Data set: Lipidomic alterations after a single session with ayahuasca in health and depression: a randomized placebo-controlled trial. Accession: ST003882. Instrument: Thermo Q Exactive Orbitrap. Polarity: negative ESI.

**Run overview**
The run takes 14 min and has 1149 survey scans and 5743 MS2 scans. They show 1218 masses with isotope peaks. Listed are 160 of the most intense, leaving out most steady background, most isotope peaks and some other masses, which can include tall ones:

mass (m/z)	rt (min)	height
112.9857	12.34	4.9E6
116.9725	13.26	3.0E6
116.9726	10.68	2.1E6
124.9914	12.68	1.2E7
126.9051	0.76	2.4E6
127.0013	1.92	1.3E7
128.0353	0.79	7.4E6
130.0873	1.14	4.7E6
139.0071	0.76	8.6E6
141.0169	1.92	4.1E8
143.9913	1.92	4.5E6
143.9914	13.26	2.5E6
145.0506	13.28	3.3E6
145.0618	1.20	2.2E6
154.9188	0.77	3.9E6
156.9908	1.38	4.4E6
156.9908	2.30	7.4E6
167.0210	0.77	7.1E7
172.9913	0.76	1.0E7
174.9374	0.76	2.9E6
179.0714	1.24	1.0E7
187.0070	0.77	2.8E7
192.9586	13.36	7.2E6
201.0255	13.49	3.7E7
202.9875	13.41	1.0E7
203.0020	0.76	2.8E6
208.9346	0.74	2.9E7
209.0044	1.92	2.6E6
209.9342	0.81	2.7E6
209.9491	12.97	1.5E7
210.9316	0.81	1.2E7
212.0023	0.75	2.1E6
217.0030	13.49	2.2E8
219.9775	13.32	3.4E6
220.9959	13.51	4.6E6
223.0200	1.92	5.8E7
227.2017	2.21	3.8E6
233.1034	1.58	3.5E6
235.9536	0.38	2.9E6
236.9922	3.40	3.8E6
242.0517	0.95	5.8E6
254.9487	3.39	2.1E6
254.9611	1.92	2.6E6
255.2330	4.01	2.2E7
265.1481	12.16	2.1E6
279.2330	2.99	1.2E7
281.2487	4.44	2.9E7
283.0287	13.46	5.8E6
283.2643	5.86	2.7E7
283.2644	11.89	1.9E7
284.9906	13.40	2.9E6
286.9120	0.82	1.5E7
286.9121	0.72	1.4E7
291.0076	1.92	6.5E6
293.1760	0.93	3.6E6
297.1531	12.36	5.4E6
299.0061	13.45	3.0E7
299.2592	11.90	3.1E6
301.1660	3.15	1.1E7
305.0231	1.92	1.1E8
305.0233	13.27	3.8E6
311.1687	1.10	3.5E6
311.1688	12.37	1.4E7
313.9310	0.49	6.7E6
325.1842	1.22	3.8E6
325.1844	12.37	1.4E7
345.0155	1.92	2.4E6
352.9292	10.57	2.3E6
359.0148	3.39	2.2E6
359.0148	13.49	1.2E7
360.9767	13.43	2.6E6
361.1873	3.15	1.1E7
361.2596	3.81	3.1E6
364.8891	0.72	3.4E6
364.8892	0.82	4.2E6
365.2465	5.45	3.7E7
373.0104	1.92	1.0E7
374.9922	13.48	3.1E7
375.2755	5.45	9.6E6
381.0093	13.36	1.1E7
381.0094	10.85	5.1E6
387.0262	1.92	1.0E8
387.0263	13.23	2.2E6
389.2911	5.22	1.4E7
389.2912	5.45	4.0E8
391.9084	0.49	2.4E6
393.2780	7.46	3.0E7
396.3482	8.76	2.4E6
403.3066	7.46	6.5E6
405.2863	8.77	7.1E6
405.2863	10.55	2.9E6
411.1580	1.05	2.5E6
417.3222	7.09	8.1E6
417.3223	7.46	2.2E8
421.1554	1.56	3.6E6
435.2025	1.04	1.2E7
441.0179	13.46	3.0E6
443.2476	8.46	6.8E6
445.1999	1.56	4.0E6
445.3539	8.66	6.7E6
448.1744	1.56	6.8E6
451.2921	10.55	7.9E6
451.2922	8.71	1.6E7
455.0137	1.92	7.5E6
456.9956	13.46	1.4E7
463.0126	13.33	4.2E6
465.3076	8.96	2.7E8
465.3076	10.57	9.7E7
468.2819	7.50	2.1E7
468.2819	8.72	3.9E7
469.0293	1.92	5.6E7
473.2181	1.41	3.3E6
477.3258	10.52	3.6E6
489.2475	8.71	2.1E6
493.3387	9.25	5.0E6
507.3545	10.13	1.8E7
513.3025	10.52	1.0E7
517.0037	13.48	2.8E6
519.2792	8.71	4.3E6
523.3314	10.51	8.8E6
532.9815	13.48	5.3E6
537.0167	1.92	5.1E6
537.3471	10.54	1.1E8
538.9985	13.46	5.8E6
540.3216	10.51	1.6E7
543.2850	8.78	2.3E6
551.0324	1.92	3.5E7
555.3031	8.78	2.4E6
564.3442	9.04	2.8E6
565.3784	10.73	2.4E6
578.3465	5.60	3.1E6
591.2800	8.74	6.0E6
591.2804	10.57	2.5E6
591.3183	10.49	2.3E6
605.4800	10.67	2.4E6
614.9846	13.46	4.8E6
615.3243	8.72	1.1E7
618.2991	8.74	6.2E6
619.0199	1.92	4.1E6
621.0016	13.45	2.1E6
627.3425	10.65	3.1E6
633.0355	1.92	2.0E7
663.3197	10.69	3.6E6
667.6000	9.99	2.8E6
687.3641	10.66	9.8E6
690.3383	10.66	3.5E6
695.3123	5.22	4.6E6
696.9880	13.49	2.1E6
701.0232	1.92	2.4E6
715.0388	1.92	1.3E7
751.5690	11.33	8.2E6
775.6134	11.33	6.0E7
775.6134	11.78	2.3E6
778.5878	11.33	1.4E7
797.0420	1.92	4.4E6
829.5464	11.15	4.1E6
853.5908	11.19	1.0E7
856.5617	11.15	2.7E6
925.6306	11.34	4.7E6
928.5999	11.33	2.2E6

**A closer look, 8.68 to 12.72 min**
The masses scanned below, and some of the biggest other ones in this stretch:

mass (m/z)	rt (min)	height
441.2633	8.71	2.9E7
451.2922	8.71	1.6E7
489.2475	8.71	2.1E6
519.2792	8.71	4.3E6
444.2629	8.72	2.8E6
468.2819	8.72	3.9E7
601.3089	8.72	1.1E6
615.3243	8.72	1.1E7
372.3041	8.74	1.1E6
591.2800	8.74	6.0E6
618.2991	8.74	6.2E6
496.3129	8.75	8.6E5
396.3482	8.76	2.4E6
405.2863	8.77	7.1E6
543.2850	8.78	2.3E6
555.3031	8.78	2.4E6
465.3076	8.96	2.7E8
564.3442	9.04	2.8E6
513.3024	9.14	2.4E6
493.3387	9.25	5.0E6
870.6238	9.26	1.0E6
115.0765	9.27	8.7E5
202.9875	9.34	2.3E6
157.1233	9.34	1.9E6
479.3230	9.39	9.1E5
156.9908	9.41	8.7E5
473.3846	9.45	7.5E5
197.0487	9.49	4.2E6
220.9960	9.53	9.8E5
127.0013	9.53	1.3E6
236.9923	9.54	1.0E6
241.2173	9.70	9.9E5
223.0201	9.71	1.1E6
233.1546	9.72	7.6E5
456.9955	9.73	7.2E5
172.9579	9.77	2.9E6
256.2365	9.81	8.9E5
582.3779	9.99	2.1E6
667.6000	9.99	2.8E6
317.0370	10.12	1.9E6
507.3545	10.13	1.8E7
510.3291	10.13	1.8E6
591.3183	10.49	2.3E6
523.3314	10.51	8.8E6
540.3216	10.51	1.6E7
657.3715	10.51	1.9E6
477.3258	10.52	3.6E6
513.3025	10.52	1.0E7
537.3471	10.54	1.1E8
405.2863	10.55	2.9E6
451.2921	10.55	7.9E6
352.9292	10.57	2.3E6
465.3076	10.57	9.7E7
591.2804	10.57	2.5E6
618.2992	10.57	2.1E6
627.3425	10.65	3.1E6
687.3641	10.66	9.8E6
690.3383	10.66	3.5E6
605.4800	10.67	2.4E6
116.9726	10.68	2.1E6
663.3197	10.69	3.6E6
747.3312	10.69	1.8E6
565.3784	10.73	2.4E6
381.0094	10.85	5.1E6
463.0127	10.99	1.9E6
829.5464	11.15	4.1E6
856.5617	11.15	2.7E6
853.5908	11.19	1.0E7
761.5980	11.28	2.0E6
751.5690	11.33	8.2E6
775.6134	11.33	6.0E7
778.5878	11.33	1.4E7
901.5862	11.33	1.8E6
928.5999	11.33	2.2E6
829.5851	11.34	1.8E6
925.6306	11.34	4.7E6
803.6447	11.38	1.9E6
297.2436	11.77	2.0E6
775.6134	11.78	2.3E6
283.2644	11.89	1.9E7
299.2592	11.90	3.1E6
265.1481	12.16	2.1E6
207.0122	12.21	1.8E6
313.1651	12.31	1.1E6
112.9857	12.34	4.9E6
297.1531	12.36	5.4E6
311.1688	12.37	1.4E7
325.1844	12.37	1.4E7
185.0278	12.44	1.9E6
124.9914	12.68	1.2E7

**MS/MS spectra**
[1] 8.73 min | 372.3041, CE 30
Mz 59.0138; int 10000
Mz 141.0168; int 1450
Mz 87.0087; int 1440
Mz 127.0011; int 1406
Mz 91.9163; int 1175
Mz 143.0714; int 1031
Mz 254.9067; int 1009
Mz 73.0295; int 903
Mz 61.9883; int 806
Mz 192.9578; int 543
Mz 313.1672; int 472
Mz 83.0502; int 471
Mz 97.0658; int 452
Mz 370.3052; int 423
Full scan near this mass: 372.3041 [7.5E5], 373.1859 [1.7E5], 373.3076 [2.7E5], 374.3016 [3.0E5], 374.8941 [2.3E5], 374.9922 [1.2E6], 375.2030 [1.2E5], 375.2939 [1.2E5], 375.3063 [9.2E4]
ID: By mass alone: 143.0714 C7H11O3-, 87.0087 C3H3O3-, 73.0295 C3H5O2-, 59.0138 C2H3O2-. Formula: undetermined. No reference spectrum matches.

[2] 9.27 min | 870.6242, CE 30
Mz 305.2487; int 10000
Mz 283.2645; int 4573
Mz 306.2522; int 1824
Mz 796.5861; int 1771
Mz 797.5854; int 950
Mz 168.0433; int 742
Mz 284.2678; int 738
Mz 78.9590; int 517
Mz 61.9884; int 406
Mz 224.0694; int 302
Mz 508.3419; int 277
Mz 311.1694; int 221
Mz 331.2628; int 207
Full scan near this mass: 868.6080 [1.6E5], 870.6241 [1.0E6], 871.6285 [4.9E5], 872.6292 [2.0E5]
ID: Assigned product ions: 796.5861 C45H83NO8P-, 305.2487 C20H33O2-, 283.2645 C18H35O2-. Lipid: PC 18:0_20:3 (C46H86NO8P, [M+CH3COO]-).

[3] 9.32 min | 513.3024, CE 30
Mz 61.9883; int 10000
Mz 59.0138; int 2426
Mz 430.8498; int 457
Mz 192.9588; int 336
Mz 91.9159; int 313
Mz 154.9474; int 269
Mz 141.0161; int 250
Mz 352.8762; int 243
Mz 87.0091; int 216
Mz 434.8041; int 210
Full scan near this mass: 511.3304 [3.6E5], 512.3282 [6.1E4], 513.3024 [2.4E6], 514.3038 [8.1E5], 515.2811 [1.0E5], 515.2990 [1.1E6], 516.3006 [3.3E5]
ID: By mass alone: 59.0138 C2H3O2-. Candidate ion formulas, none certain: C22H45N2O11-, score 0.17. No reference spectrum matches.

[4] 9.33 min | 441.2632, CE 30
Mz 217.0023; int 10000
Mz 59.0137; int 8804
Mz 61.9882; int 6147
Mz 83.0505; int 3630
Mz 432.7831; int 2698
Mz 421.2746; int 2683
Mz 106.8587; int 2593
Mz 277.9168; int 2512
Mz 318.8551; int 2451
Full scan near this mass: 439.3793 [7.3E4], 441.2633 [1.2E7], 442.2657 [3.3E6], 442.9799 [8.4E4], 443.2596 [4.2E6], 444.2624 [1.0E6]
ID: By mass alone: 83.0505 C5H7O-, 59.0137 C2H3O2-. Formula: undetermined. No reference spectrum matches.

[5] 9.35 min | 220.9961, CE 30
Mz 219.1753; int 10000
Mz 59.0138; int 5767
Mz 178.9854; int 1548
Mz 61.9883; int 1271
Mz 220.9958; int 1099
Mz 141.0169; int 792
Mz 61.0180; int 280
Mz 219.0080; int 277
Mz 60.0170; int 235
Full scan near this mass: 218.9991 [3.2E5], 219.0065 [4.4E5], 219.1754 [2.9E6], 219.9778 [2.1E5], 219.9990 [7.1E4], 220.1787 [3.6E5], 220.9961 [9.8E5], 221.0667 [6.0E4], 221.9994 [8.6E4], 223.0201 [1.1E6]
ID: Neutral losses: C2H2O to 178.9854. By mass alone: 59.0138 C2H3O2-. Formula: undetermined. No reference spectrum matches.

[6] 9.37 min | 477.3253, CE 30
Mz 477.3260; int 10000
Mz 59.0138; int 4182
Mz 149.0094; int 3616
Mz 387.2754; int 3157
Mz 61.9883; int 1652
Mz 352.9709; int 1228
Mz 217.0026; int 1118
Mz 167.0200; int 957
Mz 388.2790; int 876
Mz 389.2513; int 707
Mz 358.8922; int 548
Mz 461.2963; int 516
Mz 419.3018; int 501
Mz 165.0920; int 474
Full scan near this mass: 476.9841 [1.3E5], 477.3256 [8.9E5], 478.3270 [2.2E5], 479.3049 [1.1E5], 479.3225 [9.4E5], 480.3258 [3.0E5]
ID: By mass alone: 59.0138 C2H3O2-. Candidate ion formulas, none certain: C25H49O6S-, score 0.14. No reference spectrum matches.

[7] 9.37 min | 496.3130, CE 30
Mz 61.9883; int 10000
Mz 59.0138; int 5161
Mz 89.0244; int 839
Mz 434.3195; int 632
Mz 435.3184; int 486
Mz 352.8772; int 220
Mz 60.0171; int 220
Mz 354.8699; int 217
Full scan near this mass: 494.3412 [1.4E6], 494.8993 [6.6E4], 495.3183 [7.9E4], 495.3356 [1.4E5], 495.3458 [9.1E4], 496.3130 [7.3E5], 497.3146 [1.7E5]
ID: Candidate ion formulas, none certain: C23H46NO10-, score 0.86. Under C23H46NO10-: peaks explained: 89.0244 C3H5O3-, 59.0138 C2H3O2-. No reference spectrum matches.

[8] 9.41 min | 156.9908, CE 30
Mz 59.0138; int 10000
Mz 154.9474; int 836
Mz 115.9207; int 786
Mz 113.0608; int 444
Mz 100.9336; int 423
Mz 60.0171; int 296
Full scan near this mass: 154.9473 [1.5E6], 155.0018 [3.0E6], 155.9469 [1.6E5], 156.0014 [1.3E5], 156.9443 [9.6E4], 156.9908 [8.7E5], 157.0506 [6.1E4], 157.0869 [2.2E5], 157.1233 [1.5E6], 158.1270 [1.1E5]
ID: Neutral losses: H3PO4 to 59.0138. By mass alone: 59.0138 C2H3O2-. Formula: undetermined. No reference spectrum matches. The spectrum may be mixed.

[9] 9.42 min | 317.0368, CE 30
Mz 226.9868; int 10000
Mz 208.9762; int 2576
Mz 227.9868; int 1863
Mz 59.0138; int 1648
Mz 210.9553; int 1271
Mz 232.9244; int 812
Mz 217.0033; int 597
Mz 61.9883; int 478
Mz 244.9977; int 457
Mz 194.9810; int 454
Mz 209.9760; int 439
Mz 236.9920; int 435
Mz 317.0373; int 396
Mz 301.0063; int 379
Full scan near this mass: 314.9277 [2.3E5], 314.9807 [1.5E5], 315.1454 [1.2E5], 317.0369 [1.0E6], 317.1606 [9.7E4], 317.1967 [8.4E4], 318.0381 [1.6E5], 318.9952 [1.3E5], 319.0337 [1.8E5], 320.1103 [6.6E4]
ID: Likely inorganic or metal-containing ion.

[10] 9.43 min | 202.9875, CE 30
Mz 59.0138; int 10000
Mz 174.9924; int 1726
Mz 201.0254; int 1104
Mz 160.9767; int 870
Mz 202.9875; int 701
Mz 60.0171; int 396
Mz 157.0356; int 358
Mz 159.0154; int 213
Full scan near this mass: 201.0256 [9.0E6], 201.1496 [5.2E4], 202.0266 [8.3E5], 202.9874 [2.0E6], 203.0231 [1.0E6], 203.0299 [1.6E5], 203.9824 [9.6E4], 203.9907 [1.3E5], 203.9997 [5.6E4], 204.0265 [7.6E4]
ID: Neutral losses: CO to 174.9924. By mass alone: 59.0138 C2H3O2-. Candidate ion formulas, none certain: C3H9O6P2-, score 0.28. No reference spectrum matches.

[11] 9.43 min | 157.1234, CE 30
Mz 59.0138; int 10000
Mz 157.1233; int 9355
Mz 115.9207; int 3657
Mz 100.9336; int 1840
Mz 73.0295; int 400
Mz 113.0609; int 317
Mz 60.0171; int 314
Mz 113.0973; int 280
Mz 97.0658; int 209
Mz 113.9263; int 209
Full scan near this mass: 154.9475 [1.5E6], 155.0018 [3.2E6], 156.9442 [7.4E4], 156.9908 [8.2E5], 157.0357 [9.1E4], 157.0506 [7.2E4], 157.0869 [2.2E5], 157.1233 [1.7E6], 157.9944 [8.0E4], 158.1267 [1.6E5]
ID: Assigned ions: 73.0295 C3H5O2-, 59.0138 C2H3O2-. C9H17O2-; most likely C9H18O2 as [M-H]-. No structure assigned.

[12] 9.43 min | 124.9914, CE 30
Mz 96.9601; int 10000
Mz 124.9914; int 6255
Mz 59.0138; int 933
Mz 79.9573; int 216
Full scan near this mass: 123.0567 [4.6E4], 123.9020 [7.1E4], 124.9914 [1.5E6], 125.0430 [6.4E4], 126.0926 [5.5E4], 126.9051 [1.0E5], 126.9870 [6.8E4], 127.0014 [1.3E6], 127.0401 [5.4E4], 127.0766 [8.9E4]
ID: Neutral losses: C2H4 to 96.9601. Fragments: 96.9601 HO4S-, 59.0138 C2H3O2-. [M-H]- of C2H6O4S, probably Ethyl sulfate, CCOS(=O)(=O)O.
Structure candidates for C2H6O4S [M-H]-, most likely first:
  Ethyl sulfate, CCOS(=O)(=O)O: 0.88
  none of these: 0.12

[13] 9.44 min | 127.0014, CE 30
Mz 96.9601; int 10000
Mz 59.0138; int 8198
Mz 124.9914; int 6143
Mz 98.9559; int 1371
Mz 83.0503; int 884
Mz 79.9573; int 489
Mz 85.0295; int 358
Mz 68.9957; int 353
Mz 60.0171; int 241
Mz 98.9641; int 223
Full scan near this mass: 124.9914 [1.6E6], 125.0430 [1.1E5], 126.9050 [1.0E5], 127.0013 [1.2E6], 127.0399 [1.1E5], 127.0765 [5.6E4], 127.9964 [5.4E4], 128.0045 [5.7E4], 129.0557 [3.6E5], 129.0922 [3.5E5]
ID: By mass alone: 59.0138 C2H3O2-. Formula: undetermined. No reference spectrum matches.

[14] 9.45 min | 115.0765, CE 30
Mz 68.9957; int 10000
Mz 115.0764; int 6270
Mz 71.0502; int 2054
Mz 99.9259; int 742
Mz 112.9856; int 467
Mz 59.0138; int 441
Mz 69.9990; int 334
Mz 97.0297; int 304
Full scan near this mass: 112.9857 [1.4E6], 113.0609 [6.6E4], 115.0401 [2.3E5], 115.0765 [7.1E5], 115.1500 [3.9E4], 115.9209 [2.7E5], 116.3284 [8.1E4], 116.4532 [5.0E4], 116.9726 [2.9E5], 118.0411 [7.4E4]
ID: Assigned product ions: 71.0502 C4H7O-, 59.0138 C2H3O2-. C6H11O2-; most likely C6H12O2 as [M-H]-. No structure assigned. Some main peaks are unassigned, so the spectrum may be mixed.

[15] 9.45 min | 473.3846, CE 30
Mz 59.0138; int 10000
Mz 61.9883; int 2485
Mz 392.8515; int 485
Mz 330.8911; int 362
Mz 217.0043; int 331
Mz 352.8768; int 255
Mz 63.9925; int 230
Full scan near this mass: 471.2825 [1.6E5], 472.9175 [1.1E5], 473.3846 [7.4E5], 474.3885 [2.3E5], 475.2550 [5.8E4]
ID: By mass alone: 59.0138 C2H3O2-. Candidate ion formulas, none certain: C27H53O6-, score 0.87. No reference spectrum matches.

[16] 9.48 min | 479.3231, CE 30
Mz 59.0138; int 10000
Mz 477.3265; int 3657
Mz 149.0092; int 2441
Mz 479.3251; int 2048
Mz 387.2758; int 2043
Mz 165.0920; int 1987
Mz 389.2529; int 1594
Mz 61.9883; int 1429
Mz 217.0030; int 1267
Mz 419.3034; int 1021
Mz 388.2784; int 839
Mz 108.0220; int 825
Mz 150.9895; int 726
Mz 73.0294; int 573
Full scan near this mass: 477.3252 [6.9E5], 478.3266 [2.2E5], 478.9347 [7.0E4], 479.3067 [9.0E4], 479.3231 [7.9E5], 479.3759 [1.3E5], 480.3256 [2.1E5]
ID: By mass alone: 73.0294 C3H5O2-, 59.0138 C2H3O2-. Formula: undetermined. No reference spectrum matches.

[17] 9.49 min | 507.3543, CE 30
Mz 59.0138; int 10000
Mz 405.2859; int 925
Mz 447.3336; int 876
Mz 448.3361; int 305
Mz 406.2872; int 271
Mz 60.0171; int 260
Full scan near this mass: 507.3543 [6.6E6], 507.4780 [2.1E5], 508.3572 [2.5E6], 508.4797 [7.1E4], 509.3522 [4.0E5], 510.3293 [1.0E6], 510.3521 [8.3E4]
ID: By mass alone: 59.0138 C2H3O2-. Candidate ion formulas, none certain: C26H51O9-, score 0.88; C27H47N4O5-, score 0.12. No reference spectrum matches.

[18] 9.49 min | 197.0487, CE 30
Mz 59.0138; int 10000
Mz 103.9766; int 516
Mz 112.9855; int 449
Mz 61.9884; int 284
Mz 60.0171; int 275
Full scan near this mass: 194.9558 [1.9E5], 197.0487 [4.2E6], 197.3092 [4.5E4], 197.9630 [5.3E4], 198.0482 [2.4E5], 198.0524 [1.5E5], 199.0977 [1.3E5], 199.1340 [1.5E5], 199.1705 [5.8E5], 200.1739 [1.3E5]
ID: By mass alone: 59.0138 C2H3O2-. Candidate ion formulas, none certain: C6H13O5S-, score 0.87. If right, neutral C6H14O5S, [M-H]-. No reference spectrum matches.

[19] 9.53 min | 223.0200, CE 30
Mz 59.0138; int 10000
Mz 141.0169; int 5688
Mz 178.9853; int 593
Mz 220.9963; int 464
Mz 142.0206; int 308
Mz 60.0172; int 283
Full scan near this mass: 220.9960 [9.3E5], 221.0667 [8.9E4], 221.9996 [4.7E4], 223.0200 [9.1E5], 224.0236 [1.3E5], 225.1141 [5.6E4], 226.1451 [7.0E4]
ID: Reads as salt cluster ion (C6H9O6Na2-).

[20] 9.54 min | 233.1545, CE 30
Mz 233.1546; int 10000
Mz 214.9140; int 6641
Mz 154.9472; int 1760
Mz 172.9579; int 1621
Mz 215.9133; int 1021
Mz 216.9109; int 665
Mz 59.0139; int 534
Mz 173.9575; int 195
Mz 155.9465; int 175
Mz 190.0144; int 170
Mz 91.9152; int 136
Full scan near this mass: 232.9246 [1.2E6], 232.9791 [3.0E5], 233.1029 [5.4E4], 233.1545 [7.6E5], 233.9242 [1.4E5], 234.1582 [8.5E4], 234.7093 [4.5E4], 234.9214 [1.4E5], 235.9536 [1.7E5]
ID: Likely inorganic or metal-containing ion. The spectrum may be mixed.

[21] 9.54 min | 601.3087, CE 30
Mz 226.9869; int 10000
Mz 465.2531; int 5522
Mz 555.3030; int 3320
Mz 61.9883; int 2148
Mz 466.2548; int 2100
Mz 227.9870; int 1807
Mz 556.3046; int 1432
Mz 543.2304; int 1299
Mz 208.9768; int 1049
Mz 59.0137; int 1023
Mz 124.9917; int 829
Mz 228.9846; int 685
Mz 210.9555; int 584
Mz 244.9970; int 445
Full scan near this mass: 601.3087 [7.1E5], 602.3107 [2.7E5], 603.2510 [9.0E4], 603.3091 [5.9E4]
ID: Neutral losses: CH2O2 to 555.3030. By mass alone: 59.0137 C2H3O2-. Formula: undetermined. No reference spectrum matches.

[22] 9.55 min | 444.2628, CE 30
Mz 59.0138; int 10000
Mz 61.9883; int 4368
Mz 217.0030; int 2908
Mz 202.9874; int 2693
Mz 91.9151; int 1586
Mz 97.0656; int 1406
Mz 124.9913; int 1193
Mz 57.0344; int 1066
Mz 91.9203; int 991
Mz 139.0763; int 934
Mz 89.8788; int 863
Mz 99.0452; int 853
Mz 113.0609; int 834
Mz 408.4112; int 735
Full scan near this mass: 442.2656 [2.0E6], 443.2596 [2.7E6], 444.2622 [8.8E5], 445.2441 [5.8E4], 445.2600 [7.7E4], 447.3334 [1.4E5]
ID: By mass alone: 113.0609 C6H9O2-, 99.0452 C5H7O2-, 97.0656 C6H9O-, 59.0138 C2H3O2-, 57.0344 C3H5O-. Formula: undetermined. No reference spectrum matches.

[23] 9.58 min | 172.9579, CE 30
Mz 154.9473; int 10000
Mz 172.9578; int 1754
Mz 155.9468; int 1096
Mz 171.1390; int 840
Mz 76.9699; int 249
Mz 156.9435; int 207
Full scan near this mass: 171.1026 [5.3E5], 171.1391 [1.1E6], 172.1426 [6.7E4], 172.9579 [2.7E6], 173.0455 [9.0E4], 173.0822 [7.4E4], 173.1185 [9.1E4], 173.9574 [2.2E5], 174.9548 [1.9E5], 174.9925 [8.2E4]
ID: Neutral losses: H2O to 154.9473. Candidate ion formulas, none certain: C5H2ClN2OS-, score 0.45. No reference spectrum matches.

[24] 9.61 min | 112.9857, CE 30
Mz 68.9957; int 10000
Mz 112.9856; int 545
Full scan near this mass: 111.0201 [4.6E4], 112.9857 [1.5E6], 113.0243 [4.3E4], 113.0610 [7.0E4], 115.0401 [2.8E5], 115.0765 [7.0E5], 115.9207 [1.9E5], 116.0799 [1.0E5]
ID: Neutral losses: CO2 to 68.9957. [M-H]- of C2HF3O2, probably Trifluoroacetic acid, O=C(O)C(F)(F)F. A better scan would help confirm this.
Structure candidates for C2HF3O2 [M-H]-, most likely first:
  Trifluoroacetic acid, O=C(O)C(F)(F)F: 0.77
  none of these: 0.23

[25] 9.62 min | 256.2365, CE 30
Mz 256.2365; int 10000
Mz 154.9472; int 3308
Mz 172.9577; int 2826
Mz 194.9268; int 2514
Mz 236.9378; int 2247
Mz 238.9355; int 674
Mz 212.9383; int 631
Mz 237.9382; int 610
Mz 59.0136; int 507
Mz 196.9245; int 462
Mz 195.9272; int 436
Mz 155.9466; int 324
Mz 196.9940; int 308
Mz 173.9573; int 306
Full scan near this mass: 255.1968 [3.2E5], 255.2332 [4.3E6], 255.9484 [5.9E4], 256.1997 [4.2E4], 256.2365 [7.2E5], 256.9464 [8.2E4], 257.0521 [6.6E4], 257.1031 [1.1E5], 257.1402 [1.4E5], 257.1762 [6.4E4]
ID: Composition C16H31O2-; not identified further. What was isolated is the M+1 isotope of that ion.

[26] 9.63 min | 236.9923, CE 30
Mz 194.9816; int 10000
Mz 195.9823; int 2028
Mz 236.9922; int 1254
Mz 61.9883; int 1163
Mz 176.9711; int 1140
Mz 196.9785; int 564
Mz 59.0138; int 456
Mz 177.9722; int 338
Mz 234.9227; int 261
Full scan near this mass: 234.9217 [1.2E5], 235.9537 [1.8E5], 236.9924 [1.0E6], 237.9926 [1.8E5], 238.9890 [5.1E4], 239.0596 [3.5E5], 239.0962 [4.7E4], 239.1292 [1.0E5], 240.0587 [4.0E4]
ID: Likely inorganic or metal-containing ion.

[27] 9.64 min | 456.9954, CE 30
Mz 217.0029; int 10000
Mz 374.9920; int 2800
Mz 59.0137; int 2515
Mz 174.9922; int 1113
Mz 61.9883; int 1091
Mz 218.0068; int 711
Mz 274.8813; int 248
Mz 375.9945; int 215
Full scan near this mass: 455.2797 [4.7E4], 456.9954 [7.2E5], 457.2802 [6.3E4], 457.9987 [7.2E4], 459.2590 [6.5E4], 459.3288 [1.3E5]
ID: Likely metal adduct ion.

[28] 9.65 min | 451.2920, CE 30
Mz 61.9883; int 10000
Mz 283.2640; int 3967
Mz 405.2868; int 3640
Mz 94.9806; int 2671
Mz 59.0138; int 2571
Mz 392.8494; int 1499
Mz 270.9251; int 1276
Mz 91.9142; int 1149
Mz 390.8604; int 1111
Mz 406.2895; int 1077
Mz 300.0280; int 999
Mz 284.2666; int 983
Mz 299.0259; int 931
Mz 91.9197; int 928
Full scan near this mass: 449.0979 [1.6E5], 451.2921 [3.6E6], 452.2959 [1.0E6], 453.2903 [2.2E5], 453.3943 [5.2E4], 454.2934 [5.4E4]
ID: Neutral losses: CH2O2 to 405.2868. By mass alone: 59.0138 C2H3O2-. Candidate ion formulas, none certain: C23H39N4O5-, score 0.19. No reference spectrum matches.

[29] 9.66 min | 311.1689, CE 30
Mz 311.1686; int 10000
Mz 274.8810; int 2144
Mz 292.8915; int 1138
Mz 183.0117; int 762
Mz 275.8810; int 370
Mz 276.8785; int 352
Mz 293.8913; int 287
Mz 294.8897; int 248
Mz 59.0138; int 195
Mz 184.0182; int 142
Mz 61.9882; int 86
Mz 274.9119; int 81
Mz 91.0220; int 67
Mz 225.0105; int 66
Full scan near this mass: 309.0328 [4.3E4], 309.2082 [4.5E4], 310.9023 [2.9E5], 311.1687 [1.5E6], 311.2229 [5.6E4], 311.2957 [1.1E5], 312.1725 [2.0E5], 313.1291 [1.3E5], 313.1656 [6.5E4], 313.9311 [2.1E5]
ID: Assigned product ions: 183.0117 C8H7O3S-, 59.0138 C2H3O2-. C17H27O3S-; most likely C17H28O3S as [M-H]-. No structure assigned.

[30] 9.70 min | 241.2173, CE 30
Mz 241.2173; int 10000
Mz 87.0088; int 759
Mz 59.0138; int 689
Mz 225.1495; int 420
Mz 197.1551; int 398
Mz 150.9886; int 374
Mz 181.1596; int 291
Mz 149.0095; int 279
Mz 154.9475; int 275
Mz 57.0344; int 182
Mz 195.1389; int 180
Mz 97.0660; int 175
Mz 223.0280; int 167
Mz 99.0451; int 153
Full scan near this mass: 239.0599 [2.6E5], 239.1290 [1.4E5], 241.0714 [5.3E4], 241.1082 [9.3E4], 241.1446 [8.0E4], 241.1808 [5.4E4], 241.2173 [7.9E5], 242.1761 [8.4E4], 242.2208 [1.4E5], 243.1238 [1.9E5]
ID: Assigned product ions: 197.1551 C12H21O2-, 59.0138 C2H3O2-. Tentative composition C15H29O2-.

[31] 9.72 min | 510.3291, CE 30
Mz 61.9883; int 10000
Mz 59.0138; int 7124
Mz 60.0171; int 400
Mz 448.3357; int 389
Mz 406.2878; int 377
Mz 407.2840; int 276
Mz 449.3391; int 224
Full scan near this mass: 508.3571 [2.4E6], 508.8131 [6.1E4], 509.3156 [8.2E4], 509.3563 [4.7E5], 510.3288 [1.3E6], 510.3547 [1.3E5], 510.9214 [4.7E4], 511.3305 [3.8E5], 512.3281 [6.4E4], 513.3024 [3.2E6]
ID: By mass alone: 59.0138 C2H3O2-. Candidate ion formulas, none certain: C25H52NO5S2-, score 0.09. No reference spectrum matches.

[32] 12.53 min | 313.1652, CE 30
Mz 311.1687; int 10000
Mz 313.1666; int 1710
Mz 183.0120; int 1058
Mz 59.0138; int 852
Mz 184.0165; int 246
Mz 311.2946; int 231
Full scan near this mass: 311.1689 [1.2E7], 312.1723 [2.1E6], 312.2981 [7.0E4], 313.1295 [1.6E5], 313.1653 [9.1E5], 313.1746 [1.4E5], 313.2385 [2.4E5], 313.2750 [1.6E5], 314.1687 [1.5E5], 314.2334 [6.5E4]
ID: Tentative composition C17H27O3S-. What was isolated is the M+2 isotope of that ion.

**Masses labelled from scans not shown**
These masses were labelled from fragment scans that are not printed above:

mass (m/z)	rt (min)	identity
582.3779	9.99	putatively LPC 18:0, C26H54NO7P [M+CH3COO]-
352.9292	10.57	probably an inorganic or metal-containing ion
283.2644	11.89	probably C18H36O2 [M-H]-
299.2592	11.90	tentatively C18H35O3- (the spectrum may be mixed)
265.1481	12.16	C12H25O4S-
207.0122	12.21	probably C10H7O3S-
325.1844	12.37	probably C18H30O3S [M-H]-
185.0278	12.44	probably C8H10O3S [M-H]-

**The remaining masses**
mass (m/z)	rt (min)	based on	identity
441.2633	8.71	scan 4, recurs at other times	unknown (perhaps background, or a peak's tail)
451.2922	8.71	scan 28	unknown
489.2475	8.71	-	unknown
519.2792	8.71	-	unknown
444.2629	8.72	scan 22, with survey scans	probably an isotope peak of 441.2633
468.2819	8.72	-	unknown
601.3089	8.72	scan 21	unknown
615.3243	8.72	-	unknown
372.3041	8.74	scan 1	unknown
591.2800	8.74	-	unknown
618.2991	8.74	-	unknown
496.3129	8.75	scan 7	unknown
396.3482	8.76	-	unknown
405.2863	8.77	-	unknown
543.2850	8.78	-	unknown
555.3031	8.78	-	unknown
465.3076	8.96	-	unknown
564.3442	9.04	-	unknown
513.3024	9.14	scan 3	unknown
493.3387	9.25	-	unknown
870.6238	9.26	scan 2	PC 18:0_20:3, C46H86NO8P [M+CH3COO]-
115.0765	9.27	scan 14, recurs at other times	probably C6H12O2 [M-H]- (the spectrum may be mixed) (perhaps background, or a peak's tail)
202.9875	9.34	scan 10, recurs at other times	unknown (perhaps background, or a peak's tail)
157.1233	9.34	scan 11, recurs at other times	probably C9H18O2 [M-H]- (perhaps background, or a peak's tail)
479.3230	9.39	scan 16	unknown
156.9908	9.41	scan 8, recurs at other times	unknown (perhaps background, or a peak's tail)
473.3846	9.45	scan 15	unknown
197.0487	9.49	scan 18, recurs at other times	unknown (perhaps background, or a peak's tail)
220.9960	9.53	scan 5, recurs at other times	unknown (perhaps background, or a peak's tail)
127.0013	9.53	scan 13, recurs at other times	unknown (perhaps background, or a peak's tail)
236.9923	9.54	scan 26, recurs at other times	probably an inorganic or metal-containing ion (perhaps background, or a peak's tail)
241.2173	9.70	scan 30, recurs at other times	tentatively C15H29O2- (perhaps background, or a peak's tail)
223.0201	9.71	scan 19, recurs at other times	probably a salt cluster ion (perhaps background, or a peak's tail)
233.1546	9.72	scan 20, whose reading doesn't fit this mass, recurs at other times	unknown (perhaps background, or a peak's tail)
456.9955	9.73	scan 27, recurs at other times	probably a metal adduct ion (perhaps background, or a peak's tail)
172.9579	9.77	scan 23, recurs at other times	unknown (perhaps background, or a peak's tail)
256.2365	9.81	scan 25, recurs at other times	perhaps an isotope peak of C16H31O2- (perhaps background, or a peak's tail)
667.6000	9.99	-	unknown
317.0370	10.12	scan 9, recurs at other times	probably an inorganic or metal-containing ion (perhaps background, or a peak's tail)
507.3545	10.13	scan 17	unknown
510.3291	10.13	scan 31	unknown
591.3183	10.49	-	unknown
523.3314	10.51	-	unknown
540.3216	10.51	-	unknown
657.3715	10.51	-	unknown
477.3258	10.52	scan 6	unknown
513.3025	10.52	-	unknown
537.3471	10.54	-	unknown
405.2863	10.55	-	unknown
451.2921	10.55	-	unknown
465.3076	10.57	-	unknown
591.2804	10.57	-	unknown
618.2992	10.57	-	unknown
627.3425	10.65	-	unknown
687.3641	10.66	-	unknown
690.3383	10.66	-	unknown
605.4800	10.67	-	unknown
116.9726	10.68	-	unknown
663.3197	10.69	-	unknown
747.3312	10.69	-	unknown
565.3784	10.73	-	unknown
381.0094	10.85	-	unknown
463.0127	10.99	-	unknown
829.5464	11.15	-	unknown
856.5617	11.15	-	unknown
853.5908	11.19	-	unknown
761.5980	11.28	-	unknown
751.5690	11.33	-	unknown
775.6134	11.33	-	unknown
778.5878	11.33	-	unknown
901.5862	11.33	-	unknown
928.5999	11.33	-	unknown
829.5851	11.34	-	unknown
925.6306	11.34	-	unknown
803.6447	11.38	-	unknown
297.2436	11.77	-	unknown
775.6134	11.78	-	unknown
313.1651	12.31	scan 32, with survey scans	probably an isotope peak of 311.1688
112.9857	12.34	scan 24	likely Trifluoroacetic acid, C2HF3O2 [M-H]-, usually a lab contaminant
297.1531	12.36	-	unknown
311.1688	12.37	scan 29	probably C17H28O3S [M-H]-
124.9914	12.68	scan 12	likely Ethyl sulfate, C2H6O4S [M-H]-